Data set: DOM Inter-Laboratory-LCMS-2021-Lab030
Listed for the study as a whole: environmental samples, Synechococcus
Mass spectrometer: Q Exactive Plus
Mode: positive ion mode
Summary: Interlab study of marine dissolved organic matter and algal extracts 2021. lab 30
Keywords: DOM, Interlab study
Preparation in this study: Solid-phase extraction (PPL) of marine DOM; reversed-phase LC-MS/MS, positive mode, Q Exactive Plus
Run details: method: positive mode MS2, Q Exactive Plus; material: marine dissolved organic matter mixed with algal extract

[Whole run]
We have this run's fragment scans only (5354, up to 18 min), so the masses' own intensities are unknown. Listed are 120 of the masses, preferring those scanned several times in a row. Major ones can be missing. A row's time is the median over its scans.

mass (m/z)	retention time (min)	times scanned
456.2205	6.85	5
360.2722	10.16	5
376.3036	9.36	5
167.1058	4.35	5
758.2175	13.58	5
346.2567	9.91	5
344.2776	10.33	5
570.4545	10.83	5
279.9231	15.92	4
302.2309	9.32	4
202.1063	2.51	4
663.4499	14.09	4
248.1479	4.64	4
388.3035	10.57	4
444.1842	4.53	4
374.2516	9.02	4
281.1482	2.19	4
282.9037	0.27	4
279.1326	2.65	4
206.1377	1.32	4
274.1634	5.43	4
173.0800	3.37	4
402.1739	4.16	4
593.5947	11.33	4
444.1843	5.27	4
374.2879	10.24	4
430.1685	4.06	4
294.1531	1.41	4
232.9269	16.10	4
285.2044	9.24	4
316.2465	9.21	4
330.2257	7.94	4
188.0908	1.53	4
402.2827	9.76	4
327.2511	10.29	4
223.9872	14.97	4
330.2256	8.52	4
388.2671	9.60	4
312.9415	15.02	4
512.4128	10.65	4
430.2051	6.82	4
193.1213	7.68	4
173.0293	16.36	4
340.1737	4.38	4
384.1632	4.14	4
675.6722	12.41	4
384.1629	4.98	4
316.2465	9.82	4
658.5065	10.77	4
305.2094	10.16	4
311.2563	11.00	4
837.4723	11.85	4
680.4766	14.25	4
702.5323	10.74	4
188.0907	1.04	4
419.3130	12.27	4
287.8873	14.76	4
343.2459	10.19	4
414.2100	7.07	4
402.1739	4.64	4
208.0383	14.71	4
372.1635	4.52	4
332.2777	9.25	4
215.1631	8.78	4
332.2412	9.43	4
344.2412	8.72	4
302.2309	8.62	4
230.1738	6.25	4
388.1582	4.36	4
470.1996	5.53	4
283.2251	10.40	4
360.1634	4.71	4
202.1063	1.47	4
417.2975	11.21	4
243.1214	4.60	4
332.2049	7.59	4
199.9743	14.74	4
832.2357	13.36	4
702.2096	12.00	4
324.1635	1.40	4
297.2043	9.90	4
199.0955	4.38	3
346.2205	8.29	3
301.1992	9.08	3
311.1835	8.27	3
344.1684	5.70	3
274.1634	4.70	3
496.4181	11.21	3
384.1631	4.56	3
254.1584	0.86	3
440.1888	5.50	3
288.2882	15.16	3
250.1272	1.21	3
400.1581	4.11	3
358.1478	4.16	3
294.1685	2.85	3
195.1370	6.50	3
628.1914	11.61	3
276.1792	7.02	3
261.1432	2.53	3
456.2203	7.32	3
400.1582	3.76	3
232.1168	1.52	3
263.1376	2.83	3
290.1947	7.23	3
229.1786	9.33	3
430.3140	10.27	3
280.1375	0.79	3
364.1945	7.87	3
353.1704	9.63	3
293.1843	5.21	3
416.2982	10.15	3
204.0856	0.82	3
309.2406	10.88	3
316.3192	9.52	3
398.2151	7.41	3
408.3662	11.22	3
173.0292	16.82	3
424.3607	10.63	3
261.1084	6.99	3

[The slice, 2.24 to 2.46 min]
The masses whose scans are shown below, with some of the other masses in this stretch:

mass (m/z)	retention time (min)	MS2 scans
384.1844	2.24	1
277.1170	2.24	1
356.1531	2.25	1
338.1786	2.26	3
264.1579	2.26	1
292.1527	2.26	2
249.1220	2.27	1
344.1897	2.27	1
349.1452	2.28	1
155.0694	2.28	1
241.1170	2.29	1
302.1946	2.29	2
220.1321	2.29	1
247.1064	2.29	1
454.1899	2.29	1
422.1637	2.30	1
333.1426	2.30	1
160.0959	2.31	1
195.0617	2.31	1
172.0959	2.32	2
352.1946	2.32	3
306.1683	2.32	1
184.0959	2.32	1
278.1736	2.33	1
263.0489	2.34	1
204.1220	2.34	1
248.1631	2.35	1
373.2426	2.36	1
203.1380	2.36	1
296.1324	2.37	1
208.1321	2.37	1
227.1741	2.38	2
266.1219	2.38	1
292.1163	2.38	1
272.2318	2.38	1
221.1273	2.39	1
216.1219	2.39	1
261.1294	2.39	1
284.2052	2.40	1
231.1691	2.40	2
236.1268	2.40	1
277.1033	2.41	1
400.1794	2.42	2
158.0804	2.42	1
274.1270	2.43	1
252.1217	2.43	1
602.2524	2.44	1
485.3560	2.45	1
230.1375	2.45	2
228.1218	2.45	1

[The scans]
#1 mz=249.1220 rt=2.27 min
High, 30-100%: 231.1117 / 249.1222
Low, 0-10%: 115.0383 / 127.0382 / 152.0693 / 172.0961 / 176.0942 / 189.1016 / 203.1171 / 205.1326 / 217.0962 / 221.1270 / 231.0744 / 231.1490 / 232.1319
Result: The ion is C13H17N2O3+. Estimated probability 1.00.
Ranked candidates for C13H16N2O3 [M+H]+: CC1=C(N2CC2)C(=O)C(CCO)=C(N2CC2)C1=O 0.07 | Cc1c(CO)c2c(n1C)C(=O)C=C(N(C)C)C2=O 0.07 | other 0.86
Peaks: 249.1222: C13H17N2O3+ precursor | 231.1117: C13H15N2O2+ loss of H2O | 205.1326: C12H17N2O+ loss of CO2 | 203.1171: C12H15N2O+ loss of CH2O2 | 189.1016: C11H13N2O+ loss of C2H4O2 | 127.0382: C6H7O3+

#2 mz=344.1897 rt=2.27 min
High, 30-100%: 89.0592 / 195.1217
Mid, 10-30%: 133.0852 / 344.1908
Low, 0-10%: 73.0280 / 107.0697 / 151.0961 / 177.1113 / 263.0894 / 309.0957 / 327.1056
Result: Ion C13H30NO9+, likely [M+NH4]+ of C13H26O9; structure open. Estimated probability 0.92. Class: Organooxygen compounds.
Ranked candidates for C13H26O9 [M+NH4]+: OCCOCCOCCOCCOC1OCC(O)C(O)C1O (in silico) 0.13 | OCCOCCOCCOCCOC1OC(CO)C(O)C1O (in silico) 0.04 | other 0.83
Peaks: 344.1908: C13H30NO9+ precursor | 195.1217: C8H19O5+ | 133.0852: C6H13O3+ | 89.0592: C4H9O2+

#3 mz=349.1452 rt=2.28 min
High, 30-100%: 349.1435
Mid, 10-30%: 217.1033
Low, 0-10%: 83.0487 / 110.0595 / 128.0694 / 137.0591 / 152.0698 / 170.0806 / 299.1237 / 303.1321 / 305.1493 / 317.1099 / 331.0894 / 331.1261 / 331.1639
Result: Comes out with scan 2, and the two masses fit one molecule, C13H26O9, as [M+NH4]+ there and [M+Na]+ here. So this ion is probably C13H26NaO9+.
Peaks: 349.1435: C13H26NaO9+ precursor | 217.1033: C8H18NaO5+

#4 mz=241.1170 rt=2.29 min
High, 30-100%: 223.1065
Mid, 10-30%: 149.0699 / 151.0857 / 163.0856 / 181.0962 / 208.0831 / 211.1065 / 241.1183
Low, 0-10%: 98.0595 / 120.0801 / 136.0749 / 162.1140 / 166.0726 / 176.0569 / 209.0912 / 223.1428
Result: Ion C11H17N2O4+, likely [M+H]+ of C11H16N2O4; structure open. Estimated probability 0.98. Class: Benzene and substituted derivatives.
Peaks: 241.1183: C11H17N2O4+ precursor | 223.1065: C11H15N2O3+ loss of H2O | 211.1065: C10H15N2O3+ loss of CH2O | 209.0912: C10H13N2O3+ loss of CH4O | 208.0831: C10H12N2O3+• | 181.0962: C9H13N2O2+ loss of C2H4O2 | 163.0856: C9H11N2O+ loss of C2H6O3 | 151.0857: C8H11N2O+ loss of C3H6O3 | 149.0699: C8H9N2O+ loss of C3H8O3 | 120.0801: C8H10N+

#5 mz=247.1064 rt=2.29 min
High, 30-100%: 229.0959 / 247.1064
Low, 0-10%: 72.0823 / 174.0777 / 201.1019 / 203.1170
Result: The ion is C13H15N2O3+. Estimated probability 1.00.
Peaks: 247.1064: C13H15N2O3+ precursor | 229.0959: C13H13N2O2+ loss of H2O | 201.1019: C12H13N2O+ loss of CH2O2

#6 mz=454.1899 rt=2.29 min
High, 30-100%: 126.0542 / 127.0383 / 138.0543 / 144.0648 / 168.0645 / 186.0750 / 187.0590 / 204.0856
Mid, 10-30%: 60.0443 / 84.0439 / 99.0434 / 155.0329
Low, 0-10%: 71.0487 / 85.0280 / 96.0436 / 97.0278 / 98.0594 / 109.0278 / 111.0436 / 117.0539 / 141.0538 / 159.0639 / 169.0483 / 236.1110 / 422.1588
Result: Ion C18H32NO12+, likely [M+H]+ of C18H31NO12; structure open. Estimated probability 0.99. Class: Organooxygen compounds.
Peaks: 236.1110: C9H18NO6+ | 204.0856: C8H14NO5+ | 187.0590: C8H11O5+ | 186.0750: C8H12NO4+ | 169.0483: C8H9O4+ | 168.0645: C8H10NO3+ | 159.0639: C7H11O4+ | 155.0329: C7H7O4+ | 144.0648: C6H10NO3+ | 141.0538: C7H9O3+ | 138.0543: C7H8NO2+ | 127.0383: C6H7O3+ | 126.0542: C6H8NO2+ | 117.0539: C5H9O3+ | 111.0436: C6H7O2+ | 99.0434: C5H7O2+ | 98.0594: C5H8NO+ | 97.0278: C5H5O2+ | 96.0436: C5H6NO+ | 84.0439: C4H6NO+ | 60.0443: C2H6NO+

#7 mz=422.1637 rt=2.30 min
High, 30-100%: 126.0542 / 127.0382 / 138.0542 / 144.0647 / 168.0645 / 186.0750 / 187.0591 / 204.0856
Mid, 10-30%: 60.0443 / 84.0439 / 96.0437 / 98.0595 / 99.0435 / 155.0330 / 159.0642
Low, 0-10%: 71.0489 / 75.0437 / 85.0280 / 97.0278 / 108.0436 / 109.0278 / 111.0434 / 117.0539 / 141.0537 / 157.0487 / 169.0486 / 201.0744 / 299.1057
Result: The ion is C17H28NO11+. Estimated probability 1.00. Class: Organooxygen compounds.
Peaks: 204.0856: C8H14NO5+ | 187.0591: C8H11O5+ | 186.0750: C8H12NO4+ | 169.0486: C8H9O4+ | 168.0645: C8H10NO3+ | 159.0642: C7H11O4+ | 157.0487: C7H9O4+ | 155.0330: C7H7O4+ | 144.0647: C6H10NO3+ | 141.0537: C7H9O3+ | 138.0542: C7H8NO2+ | 127.0382: C6H7O3+ | 126.0542: C6H8NO2+ | 117.0539: C5H9O3+ | 111.0434: C6H7O2+ | 99.0435: C5H7O2+ | 98.0595: C5H8NO+ | 97.0278: C5H5O2+ | 96.0437: C5H6NO+ | 85.0280: C4H5O2+ | 84.0439: C4H6NO+ | 71.0489: C4H7O+ | 60.0443: C2H6NO+

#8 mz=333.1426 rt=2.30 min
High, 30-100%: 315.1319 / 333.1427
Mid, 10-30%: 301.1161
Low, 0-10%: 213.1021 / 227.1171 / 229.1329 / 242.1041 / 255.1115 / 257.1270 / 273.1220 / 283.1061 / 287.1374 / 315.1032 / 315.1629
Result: Ion C17H21N2O5+, likely [M+H]+ of C17H20N2O5; structure open. Estimated probability 0.89.
Peaks: 333.1427: C17H21N2O5+ precursor | 315.1319: C17H19N2O4+ loss of H2O | 301.1161: C16H17N2O4+ loss of CH4O | 287.1374: C16H19N2O3+ loss of CH2O2 | 283.1061: C16H15N2O3+ | 273.1220: C15H17N2O3+ loss of C2H4O2 | 257.1270: C15H17N2O2+ loss of C2H4O3 | 255.1115: C15H15N2O2+ loss of C2H6O3 | 227.1171: C14H15N2O+

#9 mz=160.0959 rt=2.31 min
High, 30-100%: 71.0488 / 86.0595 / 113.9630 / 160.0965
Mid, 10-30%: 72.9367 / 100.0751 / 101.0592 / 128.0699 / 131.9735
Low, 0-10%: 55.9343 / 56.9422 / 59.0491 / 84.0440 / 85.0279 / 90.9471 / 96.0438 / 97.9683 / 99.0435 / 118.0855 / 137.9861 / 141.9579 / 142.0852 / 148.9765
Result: Ion C7H14NO3+, likely [M+H]+ of C7H13NO3; structure open. Estimated probability 0.86.
Peaks: 160.0965: C7H14NO3+ precursor | 128.0699: C6H10NO2+ loss of CH4O | 118.0855: C5H12NO2+ loss of C2H2O | 101.0592: C5H9O2+ loss of C2H5NO | 100.0751: C5H10NO+ loss of C2H4O2 | 96.0438: C5H6NO+ | 86.0595: C4H8NO+ loss of C3H6O2 | 85.0279: C4H5O2+ loss of C3H9NO | 71.0488: C4H7O+ loss of C3H7NO2 | 59.0491: C3H7O+

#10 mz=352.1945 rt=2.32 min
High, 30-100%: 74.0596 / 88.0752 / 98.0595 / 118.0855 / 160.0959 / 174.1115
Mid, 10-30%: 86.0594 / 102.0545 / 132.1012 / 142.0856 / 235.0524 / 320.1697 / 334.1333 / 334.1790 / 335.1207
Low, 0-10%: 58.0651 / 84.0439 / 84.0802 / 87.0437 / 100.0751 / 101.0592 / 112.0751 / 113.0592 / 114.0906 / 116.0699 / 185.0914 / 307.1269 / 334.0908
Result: Ion C15H30NO8+, likely [M+H]+ of C15H29NO8; structure open. Estimated probability 0.95. Class: Organooxygen compounds.
Peaks: 174.1115: C8H16NO3+ | 160.0959: C7H14NO3+ | 142.0856: C7H12NO2+ | 132.1012: C6H14NO2+ | 118.0855: C5H12NO2+ | 116.0699: C5H10NO2+ | 114.0906: C6H12NO+ | 113.0592: C6H9O2+ | 112.0751: C6H10NO+ | 102.0545: C4H8NO2+ | 101.0592: C5H9O2+ | 100.0751: C5H10NO+ | 98.0595: C5H8NO+ | 88.0752: C4H10NO+ | 87.0437: C4H7O2+ | 86.0594: C4H8NO+ | 84.0802: C5H10N+ | 84.0439: C4H6NO+ | 74.0596: C3H8NO+ | 58.0651: C3H8N+

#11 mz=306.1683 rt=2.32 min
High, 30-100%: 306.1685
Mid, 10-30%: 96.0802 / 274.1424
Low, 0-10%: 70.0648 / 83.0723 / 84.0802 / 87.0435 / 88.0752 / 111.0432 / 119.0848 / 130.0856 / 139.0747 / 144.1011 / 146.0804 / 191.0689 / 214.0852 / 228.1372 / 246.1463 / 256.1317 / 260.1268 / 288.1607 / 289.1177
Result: Ion C17H24NO4+, likely [M+H]+ of C17H23NO4; structure open. Estimated probability 0.80.
Ranked candidates for C17H23NO4 [M+H]+: COC1CC=C2CCN3CCCC4(O)COC(=O)C=C4C23C1 0.19 | other 0.81
Peaks: 306.1685: C17H24NO4+ precursor | 274.1424: C16H20NO3+ loss of CH4O | 256.1317: C16H18NO2+ | 228.1372: C15H18NO+ loss of C2H6O3 | 191.0689: C11H11O3+ | 146.0804: C6H12NO3+ | 139.0747: C8H11O2+ | 130.0856: C6H12NO2+ | 119.0848: C9H11+ | 96.0802: C6H10N+ | 88.0752: C4H10NO+ | 87.0435: C4H7O2+ | 84.0802: C5H10N+

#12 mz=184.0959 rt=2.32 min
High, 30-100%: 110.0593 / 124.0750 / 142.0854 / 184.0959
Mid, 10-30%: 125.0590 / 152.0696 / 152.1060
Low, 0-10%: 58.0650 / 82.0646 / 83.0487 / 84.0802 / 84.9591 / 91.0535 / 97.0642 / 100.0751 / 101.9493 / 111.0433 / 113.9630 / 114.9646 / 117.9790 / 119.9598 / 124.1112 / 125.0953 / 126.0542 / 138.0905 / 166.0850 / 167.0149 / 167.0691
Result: The ion is C9H14NO3+. Estimated probability 0.99.
Peaks: 184.0959: C9H14NO3+ precursor | 167.0691: C9H11O3+ loss of NH3 | 166.0850: C9H12NO2+ loss of H2O | 152.0696: C8H10NO2+ loss of CH4O | 142.0854: C7H12NO2+ loss of C2H2O | 138.0905: C8H12NO+ loss of CH2O2 | 126.0542: C6H8NO2+ loss of C3H6O | 125.0953: C8H13O+ loss of CHNO2 | 125.0590: C7H9O2+ loss of C2H5NO | 124.0750: C7H10NO+ loss of C2H4O2 | 111.0433: C6H7O2+ loss of C3H7NO | 110.0593: C6H8NO+ loss of C3H6O2 | 100.0751: C5H10NO+ loss of C4H4O2 | 97.0642: C6H9O+ loss of C3H5NO2 | 91.0535: C7H7+ loss of C2H7NO3 | 84.0802: C5H10N+ | 83.0487: C5H7O+ | 82.0646: C5H8N+ | 58.0650: C3H8N+

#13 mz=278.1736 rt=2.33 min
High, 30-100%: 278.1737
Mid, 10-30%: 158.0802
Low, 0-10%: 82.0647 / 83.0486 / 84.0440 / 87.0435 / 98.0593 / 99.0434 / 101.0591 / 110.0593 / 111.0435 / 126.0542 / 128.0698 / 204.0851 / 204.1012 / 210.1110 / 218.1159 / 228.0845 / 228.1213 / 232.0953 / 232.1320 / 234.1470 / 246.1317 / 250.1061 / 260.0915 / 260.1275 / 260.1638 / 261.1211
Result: The ion is C16H24NO3+. Estimated probability 0.98.
Peaks: 278.1737: C16H24NO3+ precursor | 260.1638: C16H22NO2+ loss of H2O | 234.1470: C14H20NO2+ loss of C2H4O | 232.1320: C14H18NO2+ loss of C2H6O | 218.1159: C13H16NO2+ loss of C3H8O | 210.1110: C11H16NO3+ loss of C5H8 | 204.1012: C12H14NO2+ loss of C4H10O | 158.0802: C7H12NO3+ | 128.0698: C6H10NO2+ | 126.0542: C6H8NO2+ | 111.0435: C6H7O2+ | 110.0593: C6H8NO+ | 101.0591: C5H9O2+ | 99.0434: C5H7O2+ | 98.0593: C5H8NO+ | 87.0435: C4H7O2+ | 84.0440: C4H6NO+ | 83.0486: C5H7O+ | 82.0647: C5H8N+

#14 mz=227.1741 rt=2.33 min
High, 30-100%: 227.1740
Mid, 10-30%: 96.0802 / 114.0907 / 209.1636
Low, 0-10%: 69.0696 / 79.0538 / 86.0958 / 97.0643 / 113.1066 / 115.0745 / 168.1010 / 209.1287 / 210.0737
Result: The ion is C12H23N2O2+. Estimated probability 0.99.
Peaks: 227.1740: C12H23N2O2+ precursor | 209.1636: C12H21N2O+ loss of H2O | 115.0745: C6H11O2+ | 114.0907: C6H12NO+ | 113.1066: C6H13N2+ | 97.0643: C6H9O+ | 96.0802: C6H10N+ | 86.0958: C5H12N+ | 79.0538: C6H7+ | 69.0696: C5H9+

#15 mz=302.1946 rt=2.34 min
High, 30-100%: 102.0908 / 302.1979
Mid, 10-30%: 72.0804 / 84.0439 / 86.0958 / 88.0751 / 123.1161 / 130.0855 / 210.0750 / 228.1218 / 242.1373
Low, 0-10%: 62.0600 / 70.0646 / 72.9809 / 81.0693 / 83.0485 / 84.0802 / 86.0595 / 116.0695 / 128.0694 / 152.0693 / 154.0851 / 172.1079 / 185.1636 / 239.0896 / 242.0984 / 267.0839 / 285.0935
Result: Tentatively CC1(C)CC(OC(=O)CCC(=O)O)CC(C)(C)N1CCO (C15H27NO5, [M+H]+). A better scan would help confirm this. Estimated probability 0.60.
Ranked candidates for C15H27NO5 [M+H]+: CC1(C)CC(OC(=O)CCC(=O)O)CC(C)(C)N1CCO 0.60 | CC1(C)CC(O)CC(C)(C)N1CCOC(=O)CCC(=O)O 0.04 | CCON1C(C)(C)CC(OC(=O)CCC(=O)O)CC1(C)C 0.03 | CC(O)N1C(C)(C)CC(OC(=O)CCC(=O)O)CC1(C)C 0.03 | other 0.30
Peaks: 302.1979: C15H28NO5+ precursor | 242.1373: C12H20NO4+ loss of C3H8O | 228.1218: C11H18NO4+ loss of C4H10O | 154.0851: C8H12NO2+ | 152.0693: C8H10NO2+ | 130.0855: C6H12NO2+ | 128.0694: C6H10NO2+ | 123.1161: C9H15+ | 116.0695: C5H10NO2+ | 102.0908: C5H12NO+ | 88.0751: C4H10NO+ | 86.0958: C5H12N+ | 86.0595: C4H8NO+ | 84.0802: C5H10N+ | 84.0439: C4H6NO+ | 83.0485: C5H7O+ | 81.0693: C6H9+ | 72.0804: C4H10N+ | 70.0646: C4H8N+ | 62.0600: C2H8NO+

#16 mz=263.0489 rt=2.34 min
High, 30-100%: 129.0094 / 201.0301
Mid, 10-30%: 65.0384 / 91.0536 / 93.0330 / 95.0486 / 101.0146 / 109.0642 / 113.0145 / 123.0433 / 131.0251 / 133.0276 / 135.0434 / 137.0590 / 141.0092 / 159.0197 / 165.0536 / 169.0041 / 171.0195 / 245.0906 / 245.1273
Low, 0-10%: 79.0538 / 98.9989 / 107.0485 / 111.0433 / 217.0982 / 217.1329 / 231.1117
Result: Small ions: 137.0590 C8H9O2+, 123.0433 C7H7O2+, 111.0433 C6H7O2+, 109.0642 C7H9O+, 107.0485 C7H7O+, 95.0486 C6H7O+, 93.0330 C6H5O+, 91.0536 C7H7+, 79.0538 C6H7+, 65.0384 C5H5+. Tentative formulas, best first: C11H16ClO3S+, score 0.08. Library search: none.

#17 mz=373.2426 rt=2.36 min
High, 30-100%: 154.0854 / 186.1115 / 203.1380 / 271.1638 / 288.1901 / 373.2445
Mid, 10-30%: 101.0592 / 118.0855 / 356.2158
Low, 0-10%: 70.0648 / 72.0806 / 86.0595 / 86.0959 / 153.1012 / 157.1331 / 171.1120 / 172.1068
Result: Ion C17H33N4O5+, likely [M+H]+ of C17H32N4O5; structure open. Estimated probability 0.86. Class: Carboxylic acids and derivatives.
Ranked candidates for C17H32N4O5 [M+H]+: COC(=O)CCCNC(=O)CCCNC(=O)CCCNC(=O)CCCN (in silico) 0.21 | other 0.79
Peaks: 373.2445: C17H33N4O5+ precursor | 356.2158: C17H30N3O5+ loss of NH3 | 288.1901: C13H26N3O4+ loss of C4H7NO | 271.1638: C13H23N2O4+ | 203.1380: C9H19N2O3+ | 186.1115: C9H16NO3+ | 172.1068: C7H14N3O2+ | 154.0854: C8H12NO2+ | 153.1012: C8H13N2O+ | 118.0855: C5H12NO2+ | 101.0592: C5H9O2+ | 86.0959: C5H12N+ | 86.0595: C4H8NO+

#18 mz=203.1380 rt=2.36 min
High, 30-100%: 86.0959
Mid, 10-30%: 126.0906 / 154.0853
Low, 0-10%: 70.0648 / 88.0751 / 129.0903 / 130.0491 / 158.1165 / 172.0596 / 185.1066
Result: Ion C9H19N2O3+, likely [M+H]+ of C9H18N2O3; structure open. Estimated probability 0.94. Class: Carboxylic acids and derivatives.
Ranked candidates for C9H18N2O3 [M+H]+: Ala-Ile, CCC(C)C(NC(=O)C(C)N)C(=O)O 0.23 | Ala-Leu, CC(C)CC(NC(=O)C(C)N)C(=O)O 0.04 | other 0.73
Peaks: 154.0853: C8H12NO2+ | 126.0906: C7H12NO+ loss of C2H7NO2 | 86.0959: C5H12N+

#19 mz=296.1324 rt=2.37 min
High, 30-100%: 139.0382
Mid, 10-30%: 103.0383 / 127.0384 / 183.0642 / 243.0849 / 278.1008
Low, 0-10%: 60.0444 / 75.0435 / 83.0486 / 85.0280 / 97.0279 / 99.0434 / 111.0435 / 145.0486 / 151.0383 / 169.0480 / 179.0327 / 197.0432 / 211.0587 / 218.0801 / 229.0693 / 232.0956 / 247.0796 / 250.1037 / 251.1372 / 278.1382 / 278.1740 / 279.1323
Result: Tentative composition C11H22NO8+. Estimated probability 0.56.
Peaks: 247.0796: C10H15O7+ | 243.0849: C11H15O6+ loss of 2 H2O + NH3 | 229.0693: C10H13O6+ | 211.0587: C10H11O5+ | 183.0642: C9H11O4+ | 179.0327: C9H7O4+ | 151.0383: C8H7O3+ | 139.0382: C7H7O3+ | 127.0384: C6H7O3+ | 103.0383: C4H7O3+ | 97.0279: C5H5O2+ | 85.0280: C4H5O2+ | 75.0435: C3H7O2+

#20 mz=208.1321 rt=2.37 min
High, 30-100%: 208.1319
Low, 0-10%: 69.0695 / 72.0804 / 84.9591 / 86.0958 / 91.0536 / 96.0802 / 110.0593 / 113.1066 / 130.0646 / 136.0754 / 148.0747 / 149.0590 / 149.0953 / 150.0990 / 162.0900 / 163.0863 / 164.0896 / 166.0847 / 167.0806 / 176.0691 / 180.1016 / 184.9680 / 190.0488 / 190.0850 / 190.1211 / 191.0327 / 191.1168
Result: The ion is C12H18NO2+. Estimated probability 1.00.
Peaks: 208.1319: C12H18NO2+ precursor | 190.1211: C12H16NO+ loss of H2O | 180.1016: C10H14NO2+ loss of C2H4 | 166.0847: C9H12NO2+ loss of C3H6 | 162.0900: C10H12NO+ loss of C2H6O | 149.0953: C10H13O+ loss of C2H5NO | 149.0590: C9H9O2+ loss of C3H9N | 148.0747: C9H10NO+ loss of C3H8O | 136.0754: C8H10NO+ loss of C4H8O | 130.0646: C9H8N+ | 110.0593: C6H8NO+ loss of C6H10O | 96.0802: C6H10N+ | 91.0536: C7H7+ | 86.0958: C5H12N+ | 72.0804: C4H10N+ | 69.0695: C5H9+

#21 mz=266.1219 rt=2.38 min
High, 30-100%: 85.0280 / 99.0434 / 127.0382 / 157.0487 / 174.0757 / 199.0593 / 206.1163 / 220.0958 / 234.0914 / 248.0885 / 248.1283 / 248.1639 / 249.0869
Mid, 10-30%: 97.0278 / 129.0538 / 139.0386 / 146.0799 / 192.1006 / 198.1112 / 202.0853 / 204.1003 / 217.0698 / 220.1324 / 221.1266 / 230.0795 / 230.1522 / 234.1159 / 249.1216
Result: Tentative composition C10H20NO7+. Estimated probability 0.52.
Peaks: 217.0698: C9H13O6+ | 199.0593: C9H11O5+ | 174.0757: C7H12NO4+ loss of C3H8O3 | 157.0487: C7H9O4+ | 146.0799: C6H12NO3+ | 139.0386: C7H7O3+ | 129.0538: C6H9O3+ | 127.0382: C6H7O3+ | 99.0434: C5H7O2+ | 97.0278: C5H5O2+ | 85.0280: C4H5O2+

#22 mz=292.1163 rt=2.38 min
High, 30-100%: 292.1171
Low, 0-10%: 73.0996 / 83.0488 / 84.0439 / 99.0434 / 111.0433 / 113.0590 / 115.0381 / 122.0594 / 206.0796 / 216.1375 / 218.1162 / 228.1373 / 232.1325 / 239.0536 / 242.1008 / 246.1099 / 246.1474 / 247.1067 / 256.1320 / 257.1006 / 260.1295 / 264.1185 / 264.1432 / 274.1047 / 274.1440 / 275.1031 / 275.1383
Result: Tentative composition C15H18NO5+.

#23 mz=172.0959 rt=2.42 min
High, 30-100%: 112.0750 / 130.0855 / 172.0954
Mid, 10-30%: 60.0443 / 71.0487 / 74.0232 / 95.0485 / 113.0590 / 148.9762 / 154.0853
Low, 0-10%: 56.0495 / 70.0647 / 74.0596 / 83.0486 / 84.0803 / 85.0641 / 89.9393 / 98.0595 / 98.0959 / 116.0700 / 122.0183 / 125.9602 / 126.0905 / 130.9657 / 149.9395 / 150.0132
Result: The ion is C8H14NO3+. Estimated probability 1.00.
Peaks: 172.0954: C8H14NO3+ precursor | 154.0853: C8H12NO2+ loss of H2O | 130.0855: C6H12NO2+ loss of C2H2O | 126.0905: C7H12NO+ loss of CH2O2 | 113.0590: C6H9O2+ loss of C2H5NO | 112.0750: C6H10NO+ loss of C2H4O2 | 98.0595: C5H8NO+ loss of C3H6O2 | 95.0485: C6H7O+ loss of C2H7NO2 | 84.0803: C5H10N+ loss of C3H4O3 | 83.0486: C5H7O+ loss of C3H7NO2 | 74.0596: C3H8NO+ loss of C5H6O2 | 74.0232: C2H4NO2+ loss of C6H10O | 71.0487: C4H7O+ | 70.0647: C4H8N+ | 60.0443: C2H6NO+

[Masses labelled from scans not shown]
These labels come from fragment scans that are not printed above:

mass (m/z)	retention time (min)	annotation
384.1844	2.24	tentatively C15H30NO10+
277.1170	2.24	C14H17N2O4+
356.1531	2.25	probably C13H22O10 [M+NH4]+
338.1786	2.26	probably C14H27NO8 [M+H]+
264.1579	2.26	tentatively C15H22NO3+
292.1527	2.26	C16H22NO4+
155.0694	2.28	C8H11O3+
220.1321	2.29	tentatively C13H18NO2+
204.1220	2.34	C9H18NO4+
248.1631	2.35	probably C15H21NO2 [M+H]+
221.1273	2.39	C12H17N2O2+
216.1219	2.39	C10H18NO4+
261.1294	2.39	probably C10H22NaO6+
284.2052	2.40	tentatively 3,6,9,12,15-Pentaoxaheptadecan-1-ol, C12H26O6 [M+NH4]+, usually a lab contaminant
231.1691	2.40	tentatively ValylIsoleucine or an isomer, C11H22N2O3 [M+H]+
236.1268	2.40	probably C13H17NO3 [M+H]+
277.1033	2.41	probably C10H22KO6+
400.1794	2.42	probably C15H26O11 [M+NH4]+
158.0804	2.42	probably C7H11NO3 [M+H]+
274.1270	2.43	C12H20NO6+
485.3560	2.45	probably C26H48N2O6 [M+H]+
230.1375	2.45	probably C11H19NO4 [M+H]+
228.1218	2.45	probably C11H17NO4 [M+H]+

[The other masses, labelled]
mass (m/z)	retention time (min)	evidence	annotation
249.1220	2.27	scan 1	C13H17N2O3+
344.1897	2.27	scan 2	probably C13H26O9 [M+NH4]+
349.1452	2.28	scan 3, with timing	probably [M+Na]+ of the molecule that gives 344.1897 (C13H26O9)
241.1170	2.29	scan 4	probably C11H16N2O4 [M+H]+
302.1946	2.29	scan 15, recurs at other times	tentatively CC1(C)CC(OC(=O)CCC(=O)O)CC(C)(C)N1CCO, C15H27NO5 [M+H]+, usually a lab contaminant (perhaps background, or a peak's tail)
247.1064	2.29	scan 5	C13H15N2O3+
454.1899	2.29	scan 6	probably C18H31NO12 [M+H]+
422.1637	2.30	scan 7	C17H28NO11+
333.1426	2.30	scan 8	probably C17H20N2O5 [M+H]+
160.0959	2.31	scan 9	probably C7H13NO3 [M+H]+
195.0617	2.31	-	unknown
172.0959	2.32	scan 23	C8H14NO3+, in a PEG-type series, so probably a contaminant
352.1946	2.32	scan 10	probably C15H29NO8 [M+H]+
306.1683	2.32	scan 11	probably C17H23NO4 [M+H]+
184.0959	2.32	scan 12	C9H14NO3+
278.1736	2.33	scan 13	C16H24NO3+
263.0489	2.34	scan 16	unknown
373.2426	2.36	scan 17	probably C17H32N4O5 [M+H]+
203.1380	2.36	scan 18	probably C9H18N2O3 [M+H]+
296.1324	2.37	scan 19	tentatively C11H22NO8+
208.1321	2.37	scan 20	C12H18NO2+
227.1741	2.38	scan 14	C12H23N2O2+
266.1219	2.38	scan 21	tentatively C10H20NO7+
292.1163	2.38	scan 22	tentatively C15H18NO5+
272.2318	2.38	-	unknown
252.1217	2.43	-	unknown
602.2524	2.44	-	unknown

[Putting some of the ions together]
- At 2.27 min, 2 masses probably come from one molecule, C13H26O9: 344.1897 [M+NH4]+ and 349.1452 [M+Na]+.